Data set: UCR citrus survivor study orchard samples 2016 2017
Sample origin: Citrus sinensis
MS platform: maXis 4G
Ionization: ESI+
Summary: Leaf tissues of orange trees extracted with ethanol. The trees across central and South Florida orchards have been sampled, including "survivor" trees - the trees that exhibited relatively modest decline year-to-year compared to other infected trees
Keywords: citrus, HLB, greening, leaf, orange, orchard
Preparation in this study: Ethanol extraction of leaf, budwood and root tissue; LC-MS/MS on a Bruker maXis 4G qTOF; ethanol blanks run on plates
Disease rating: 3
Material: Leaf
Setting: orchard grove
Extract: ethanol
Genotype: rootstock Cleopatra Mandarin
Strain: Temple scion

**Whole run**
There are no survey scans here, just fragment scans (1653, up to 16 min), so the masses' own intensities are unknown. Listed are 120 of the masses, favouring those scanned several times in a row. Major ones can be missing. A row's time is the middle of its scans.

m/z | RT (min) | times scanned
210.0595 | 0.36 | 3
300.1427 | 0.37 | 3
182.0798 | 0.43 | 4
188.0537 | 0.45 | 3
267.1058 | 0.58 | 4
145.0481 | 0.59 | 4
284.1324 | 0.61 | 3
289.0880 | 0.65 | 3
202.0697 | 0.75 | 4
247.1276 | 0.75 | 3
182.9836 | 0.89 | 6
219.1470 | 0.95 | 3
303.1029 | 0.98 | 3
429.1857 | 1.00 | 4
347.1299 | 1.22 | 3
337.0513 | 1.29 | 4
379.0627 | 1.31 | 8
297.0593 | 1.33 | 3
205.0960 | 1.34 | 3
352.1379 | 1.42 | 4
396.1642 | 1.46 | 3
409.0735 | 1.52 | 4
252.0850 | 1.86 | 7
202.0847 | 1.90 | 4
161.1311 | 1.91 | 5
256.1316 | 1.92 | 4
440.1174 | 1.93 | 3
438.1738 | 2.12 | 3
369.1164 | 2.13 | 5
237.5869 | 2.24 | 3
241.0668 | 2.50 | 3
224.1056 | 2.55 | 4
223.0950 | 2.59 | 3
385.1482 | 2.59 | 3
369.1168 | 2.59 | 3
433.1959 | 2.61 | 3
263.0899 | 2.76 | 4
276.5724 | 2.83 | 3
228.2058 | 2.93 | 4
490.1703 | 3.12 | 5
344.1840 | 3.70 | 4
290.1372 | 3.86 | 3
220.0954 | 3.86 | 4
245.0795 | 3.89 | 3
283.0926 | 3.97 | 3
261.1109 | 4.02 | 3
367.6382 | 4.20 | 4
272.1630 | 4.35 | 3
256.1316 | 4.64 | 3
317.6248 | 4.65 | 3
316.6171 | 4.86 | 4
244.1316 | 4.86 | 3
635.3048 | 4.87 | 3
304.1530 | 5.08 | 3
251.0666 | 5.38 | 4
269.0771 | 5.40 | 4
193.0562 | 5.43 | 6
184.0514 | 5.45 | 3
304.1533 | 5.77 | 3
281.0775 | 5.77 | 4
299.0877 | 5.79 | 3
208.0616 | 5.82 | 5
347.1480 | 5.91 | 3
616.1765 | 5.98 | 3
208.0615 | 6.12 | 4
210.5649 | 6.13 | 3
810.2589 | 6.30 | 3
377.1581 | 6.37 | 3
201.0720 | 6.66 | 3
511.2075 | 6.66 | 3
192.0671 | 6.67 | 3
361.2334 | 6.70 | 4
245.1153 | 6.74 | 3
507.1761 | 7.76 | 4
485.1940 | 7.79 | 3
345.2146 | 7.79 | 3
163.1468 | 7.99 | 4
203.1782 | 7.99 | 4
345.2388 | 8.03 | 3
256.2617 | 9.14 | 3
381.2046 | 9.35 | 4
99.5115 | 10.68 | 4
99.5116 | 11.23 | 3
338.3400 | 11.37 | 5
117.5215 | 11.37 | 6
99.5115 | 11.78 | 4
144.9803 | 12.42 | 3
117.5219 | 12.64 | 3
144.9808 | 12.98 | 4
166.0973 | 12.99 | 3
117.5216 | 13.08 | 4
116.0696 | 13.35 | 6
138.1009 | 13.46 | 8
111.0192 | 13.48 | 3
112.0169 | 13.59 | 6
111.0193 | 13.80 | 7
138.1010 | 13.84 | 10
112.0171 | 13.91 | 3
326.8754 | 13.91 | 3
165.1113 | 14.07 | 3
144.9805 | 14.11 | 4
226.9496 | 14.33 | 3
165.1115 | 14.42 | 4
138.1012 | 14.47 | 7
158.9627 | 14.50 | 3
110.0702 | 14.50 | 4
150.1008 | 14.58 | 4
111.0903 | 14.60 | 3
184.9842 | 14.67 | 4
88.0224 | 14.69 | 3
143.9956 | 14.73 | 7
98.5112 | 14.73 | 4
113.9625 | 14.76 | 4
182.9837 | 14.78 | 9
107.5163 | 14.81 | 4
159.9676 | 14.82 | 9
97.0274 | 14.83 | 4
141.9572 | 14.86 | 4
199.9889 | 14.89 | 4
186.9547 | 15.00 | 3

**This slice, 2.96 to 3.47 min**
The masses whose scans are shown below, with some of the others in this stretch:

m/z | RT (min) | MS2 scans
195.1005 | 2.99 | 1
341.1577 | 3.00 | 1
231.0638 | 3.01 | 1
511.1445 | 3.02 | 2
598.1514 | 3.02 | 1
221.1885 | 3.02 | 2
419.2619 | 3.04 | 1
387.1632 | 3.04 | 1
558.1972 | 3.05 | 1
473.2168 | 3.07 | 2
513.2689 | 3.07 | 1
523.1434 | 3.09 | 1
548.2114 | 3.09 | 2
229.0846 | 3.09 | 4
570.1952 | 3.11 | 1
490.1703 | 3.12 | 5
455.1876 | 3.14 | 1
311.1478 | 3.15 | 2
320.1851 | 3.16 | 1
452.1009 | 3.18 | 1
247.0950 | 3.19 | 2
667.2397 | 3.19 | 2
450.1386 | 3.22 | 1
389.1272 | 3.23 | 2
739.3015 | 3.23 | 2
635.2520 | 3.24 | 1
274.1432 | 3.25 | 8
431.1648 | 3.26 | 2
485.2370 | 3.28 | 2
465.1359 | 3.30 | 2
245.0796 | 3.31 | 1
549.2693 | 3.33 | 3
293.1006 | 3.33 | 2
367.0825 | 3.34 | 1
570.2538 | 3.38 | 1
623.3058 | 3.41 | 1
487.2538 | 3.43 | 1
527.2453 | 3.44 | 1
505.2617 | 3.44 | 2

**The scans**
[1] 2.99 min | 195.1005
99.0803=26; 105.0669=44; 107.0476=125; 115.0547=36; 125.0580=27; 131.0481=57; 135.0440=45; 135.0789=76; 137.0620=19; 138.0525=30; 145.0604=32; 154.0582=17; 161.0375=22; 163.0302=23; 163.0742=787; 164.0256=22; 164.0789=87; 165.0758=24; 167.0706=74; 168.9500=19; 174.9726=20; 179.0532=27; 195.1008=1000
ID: Likely formula C11H14O3 ([M+H]+, ion C11H15O3+). A better scan would help confirm this.
Annotated peaks:
  107.0476: C7H7O+
  131.0481: C9H7O+
  135.0440: C8H7O2+
  135.0789: C9H11O+
  163.0742: C10H11O2+
  195.1008: C11H15O3+ precursor
Structure candidates for C11H14O3 [M+H]+, most likely first:
  2,6-Dimethoxy-4-(1-propenyl)phenol, CC=Cc1cc(OC)c(O)c(OC)c1 (0.26)
  6-methoxy-3,4-dimethyl-2,3-dihydro-1-benzofuran-5-ol, COc1cc2c(c(C)c1O)C(C)CO2 (0.05)
  COC(=O)C1=CC(=O)C2CCCCC12 (0.03)
  none of these (0.66)

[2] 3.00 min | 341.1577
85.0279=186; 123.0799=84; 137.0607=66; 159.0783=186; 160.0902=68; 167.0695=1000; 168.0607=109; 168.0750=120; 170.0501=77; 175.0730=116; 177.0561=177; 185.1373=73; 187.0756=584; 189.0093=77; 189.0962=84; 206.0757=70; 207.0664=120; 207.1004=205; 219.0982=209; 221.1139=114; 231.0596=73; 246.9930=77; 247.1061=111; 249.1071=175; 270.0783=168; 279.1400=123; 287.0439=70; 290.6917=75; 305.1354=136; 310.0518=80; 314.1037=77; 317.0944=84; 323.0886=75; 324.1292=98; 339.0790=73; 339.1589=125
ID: Low-mass fragments fit 167.0695 C9H11O3+, 123.0799 C8H11O+, 85.0279 C4H5O2+.

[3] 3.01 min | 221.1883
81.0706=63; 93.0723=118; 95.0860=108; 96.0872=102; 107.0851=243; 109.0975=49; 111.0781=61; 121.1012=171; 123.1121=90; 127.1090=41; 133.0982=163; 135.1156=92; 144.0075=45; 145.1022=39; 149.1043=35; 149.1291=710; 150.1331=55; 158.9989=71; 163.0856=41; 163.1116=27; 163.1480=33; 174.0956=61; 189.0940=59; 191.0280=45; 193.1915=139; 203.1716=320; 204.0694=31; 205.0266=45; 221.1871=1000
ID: Best ion formula, uncertain: C15H25O+.

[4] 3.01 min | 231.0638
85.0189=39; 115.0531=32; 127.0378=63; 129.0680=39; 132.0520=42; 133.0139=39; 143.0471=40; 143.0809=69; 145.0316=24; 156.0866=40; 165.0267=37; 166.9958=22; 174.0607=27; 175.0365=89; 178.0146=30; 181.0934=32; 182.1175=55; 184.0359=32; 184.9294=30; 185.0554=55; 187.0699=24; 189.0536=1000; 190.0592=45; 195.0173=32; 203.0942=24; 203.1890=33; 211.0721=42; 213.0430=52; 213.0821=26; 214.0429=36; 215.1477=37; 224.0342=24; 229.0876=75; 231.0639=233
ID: Best ion formula, uncertain: C13H11O4+.
Annotated peaks:
  127.0378: C6H7O3+
  189.0536: C11H9O3+
  231.0639: C13H11O4+ precursor
Structure candidates for C13H10O4 [M+H]+, most likely first:
  [4-[(Z)-(5-oxofuran-2-ylidene)methyl]phenyl] acetate, CC(=O)Oc1ccc(C=C2C=CC(=O)O2)cc1 (0.06)
  CC(=O)Oc1cccc2c1C(=O)C=C(C)C2=O (0.05)
  none of these (0.89)

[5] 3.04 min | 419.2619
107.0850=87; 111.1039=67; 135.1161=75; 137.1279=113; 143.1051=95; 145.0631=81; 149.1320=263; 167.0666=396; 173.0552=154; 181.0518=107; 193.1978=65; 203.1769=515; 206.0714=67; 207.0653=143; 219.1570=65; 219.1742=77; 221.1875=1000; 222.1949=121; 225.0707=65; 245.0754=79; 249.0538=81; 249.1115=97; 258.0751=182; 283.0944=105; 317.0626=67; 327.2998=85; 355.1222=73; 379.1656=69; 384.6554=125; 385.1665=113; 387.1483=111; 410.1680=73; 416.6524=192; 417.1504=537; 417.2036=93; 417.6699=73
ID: Best ion formula, uncertain: C21H39O8+. Some main peaks are unassigned, so the spectrum may be mixed.

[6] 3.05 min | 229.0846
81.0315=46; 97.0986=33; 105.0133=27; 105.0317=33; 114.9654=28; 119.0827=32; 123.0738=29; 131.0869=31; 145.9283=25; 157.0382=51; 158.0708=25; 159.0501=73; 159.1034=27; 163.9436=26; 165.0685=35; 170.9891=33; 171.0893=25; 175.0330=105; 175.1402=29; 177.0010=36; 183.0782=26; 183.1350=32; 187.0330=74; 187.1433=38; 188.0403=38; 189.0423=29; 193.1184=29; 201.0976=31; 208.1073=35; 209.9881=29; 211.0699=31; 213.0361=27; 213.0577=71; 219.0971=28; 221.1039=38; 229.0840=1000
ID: Best ion formula, uncertain: C14H13O3+.

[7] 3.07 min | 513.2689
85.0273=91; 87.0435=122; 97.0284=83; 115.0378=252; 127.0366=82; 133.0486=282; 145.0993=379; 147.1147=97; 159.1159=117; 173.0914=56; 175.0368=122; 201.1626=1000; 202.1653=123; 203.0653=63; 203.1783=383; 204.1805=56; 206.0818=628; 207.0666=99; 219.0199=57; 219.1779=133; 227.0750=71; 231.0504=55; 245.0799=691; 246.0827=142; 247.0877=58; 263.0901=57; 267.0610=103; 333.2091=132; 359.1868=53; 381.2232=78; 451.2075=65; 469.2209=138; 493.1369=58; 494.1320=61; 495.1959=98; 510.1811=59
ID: Low-mass fragments fit 173.0914 C7H13N2O3+, 159.1159 C12H15+, 133.0486 C5H9O4+, 115.0378 C5H7O3+, 87.0435 C4H7O2+, 85.0273 C4H5O2+.

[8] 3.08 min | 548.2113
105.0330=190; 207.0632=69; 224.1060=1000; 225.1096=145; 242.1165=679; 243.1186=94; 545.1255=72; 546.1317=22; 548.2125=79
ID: Best ion formula, uncertain: C27H34NO11+. A better scan would help confirm this.
Annotated peaks:
  105.0330: C7H5O+
  207.0632: C11H11O4+
  224.1060: C15H14NO+
  242.1165: C15H16NO2+
  548.2125: C27H34NO11+ precursor
Structure candidates for C27H33NO11 [M+H]+, most likely first:
  C=Cc1ccc(C=Nc2ccc(OC3OC(CO)C(OC4OC(CO)C(O)C(O)C4O)C(O)C3O)cc2)cc1 (0.10)
  none of these (0.90)

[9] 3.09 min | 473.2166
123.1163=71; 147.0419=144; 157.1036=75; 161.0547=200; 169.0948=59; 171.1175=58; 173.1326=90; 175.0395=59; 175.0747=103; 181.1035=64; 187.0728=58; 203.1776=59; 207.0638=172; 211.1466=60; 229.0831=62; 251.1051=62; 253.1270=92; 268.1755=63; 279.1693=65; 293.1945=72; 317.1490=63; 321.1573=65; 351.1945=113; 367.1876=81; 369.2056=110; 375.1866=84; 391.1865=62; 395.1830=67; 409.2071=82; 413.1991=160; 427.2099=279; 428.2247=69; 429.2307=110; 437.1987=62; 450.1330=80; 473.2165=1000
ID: Neutral losses: CH2O2 to 427.2099. Low-mass fragments fit 123.1163 C9H15+.

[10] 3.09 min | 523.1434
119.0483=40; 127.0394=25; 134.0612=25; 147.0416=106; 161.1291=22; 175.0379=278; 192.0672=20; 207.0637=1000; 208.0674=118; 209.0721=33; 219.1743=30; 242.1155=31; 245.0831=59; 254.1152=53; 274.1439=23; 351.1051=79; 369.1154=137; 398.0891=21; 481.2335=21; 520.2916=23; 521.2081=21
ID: Composition C24H27O13+; not identified further. A better scan would help confirm this.
Annotated peaks:
  119.0483: C8H7O+
  175.0379: C10H7O3+
  207.0637: C11H11O4+
  351.1051: C17H19O8+
  369.1154: C17H21O9+

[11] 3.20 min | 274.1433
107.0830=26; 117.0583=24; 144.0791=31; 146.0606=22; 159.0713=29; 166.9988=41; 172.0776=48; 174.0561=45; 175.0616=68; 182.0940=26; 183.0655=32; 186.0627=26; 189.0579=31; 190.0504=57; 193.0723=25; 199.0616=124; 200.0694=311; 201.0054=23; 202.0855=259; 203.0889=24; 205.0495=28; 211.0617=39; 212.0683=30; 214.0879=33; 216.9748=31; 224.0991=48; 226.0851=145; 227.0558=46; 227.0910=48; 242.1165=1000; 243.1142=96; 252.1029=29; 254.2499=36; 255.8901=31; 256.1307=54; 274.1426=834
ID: Likely formula C16H19NO3 ([M+H]+, ion C16H20NO3+). Class: Quinolines and derivatives.
Annotated peaks:
  199.0616: C12H9NO2+•
  200.0694: C12H10NO2+
  202.0855: C12H12NO2+
  226.0851: C14H12NO2+
  242.1165: C15H16NO2+
  256.1307: C16H18NO2+
  274.1426: C16H20NO3+ precursor

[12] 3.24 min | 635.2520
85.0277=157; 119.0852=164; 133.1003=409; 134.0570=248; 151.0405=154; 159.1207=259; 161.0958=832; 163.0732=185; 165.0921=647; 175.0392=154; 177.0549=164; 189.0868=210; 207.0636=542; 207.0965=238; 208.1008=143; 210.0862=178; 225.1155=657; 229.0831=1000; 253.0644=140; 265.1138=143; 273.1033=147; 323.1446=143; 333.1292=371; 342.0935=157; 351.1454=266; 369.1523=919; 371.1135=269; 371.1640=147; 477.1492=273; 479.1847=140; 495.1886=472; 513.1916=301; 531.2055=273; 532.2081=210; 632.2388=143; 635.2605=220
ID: Low-mass fragments fit 133.1003 C10H13+, 119.0852 C9H11+, 85.0277 C4H5O2+.

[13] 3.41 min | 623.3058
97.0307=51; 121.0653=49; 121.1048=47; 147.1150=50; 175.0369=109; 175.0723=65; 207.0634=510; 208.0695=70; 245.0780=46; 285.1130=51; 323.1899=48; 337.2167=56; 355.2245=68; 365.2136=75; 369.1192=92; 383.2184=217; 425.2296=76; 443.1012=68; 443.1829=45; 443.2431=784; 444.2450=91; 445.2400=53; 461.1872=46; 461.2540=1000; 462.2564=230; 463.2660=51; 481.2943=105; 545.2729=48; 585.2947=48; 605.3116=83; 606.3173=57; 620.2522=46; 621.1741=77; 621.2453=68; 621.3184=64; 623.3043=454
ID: Neutral losses: C6H10O5 to 461.2540, C6H12O6 to 443.2431.

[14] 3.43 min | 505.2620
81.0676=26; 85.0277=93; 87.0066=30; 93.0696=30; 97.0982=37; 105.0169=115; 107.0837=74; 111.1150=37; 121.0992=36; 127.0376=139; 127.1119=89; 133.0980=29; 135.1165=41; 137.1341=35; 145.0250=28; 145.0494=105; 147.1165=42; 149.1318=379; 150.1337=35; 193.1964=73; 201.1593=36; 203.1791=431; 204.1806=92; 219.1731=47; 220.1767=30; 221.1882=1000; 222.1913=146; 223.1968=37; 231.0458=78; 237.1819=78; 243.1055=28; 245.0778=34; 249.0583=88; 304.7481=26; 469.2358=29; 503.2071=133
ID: Likely formula C24H40O11 ([M+H]+, ion C24H41O11+).
Annotated peaks:
  85.0277: C4H5O2+
  105.0169: C3H5O4+
  127.0376: C6H7O3+
  135.1165: C10H15+
  145.0494: C6H9O4+
  147.1165: C11H15+
  149.1318: C11H17+
  219.1731: C15H23O+
  221.1882: C15H25O+
  249.0583: C9H13O8+

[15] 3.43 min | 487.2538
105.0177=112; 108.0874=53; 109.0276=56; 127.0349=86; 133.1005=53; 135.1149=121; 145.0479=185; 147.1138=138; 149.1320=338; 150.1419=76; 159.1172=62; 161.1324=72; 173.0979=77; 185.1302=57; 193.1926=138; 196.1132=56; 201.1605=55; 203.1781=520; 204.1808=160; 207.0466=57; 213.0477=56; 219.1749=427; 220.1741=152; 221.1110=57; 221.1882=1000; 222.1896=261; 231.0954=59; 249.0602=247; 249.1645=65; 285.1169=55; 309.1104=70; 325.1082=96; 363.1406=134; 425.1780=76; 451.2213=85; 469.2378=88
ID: Low-mass fragments fit 133.1005 C10H13+, 109.0276 C6H5O2+, 105.0177 C3H5O4+.

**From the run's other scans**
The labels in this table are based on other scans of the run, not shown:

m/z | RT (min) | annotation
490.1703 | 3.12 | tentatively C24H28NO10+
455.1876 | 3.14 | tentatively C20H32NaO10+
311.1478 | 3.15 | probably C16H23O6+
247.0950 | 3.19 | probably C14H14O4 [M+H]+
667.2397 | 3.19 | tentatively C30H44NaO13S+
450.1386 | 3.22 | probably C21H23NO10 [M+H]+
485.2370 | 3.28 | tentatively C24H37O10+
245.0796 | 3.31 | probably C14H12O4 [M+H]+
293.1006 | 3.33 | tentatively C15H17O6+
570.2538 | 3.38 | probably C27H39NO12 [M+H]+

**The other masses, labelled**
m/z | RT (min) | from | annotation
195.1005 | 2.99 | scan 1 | probably C11H14O3 [M+H]+
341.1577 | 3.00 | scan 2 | no label
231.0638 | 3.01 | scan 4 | tentatively C13H11O4+
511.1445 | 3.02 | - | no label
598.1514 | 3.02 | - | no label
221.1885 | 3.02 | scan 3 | tentatively C15H25O+
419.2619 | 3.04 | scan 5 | tentatively C21H39O8+ (the spectrum may be mixed)
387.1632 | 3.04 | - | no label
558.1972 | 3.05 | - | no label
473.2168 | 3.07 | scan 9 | no label
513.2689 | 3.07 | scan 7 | no label
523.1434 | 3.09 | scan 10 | probably C24H27O13+
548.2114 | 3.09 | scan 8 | tentatively C27H34NO11+
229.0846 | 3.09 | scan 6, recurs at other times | tentatively C14H13O3+ (perhaps background, or a peak's tail)
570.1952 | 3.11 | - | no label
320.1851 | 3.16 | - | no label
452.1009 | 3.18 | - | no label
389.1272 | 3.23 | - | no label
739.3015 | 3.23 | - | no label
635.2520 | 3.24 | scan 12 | no label
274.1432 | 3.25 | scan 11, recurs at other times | probably C16H19NO3 [M+H]+ (perhaps background, or a peak's tail)
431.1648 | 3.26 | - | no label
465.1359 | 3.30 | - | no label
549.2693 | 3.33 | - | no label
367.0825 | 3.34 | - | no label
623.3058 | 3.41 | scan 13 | no label
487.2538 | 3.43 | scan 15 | no label
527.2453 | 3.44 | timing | probably [M+Na]+ of the molecule that gives 505.2617 (C24H40O11)
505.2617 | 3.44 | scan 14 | probably C24H40O11 [M+H]+

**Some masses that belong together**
- At 3.44 min, 2 masses probably come from one molecule, C24H40O11: 505.2617 [M+H]+ and 527.2453 [M+Na]+.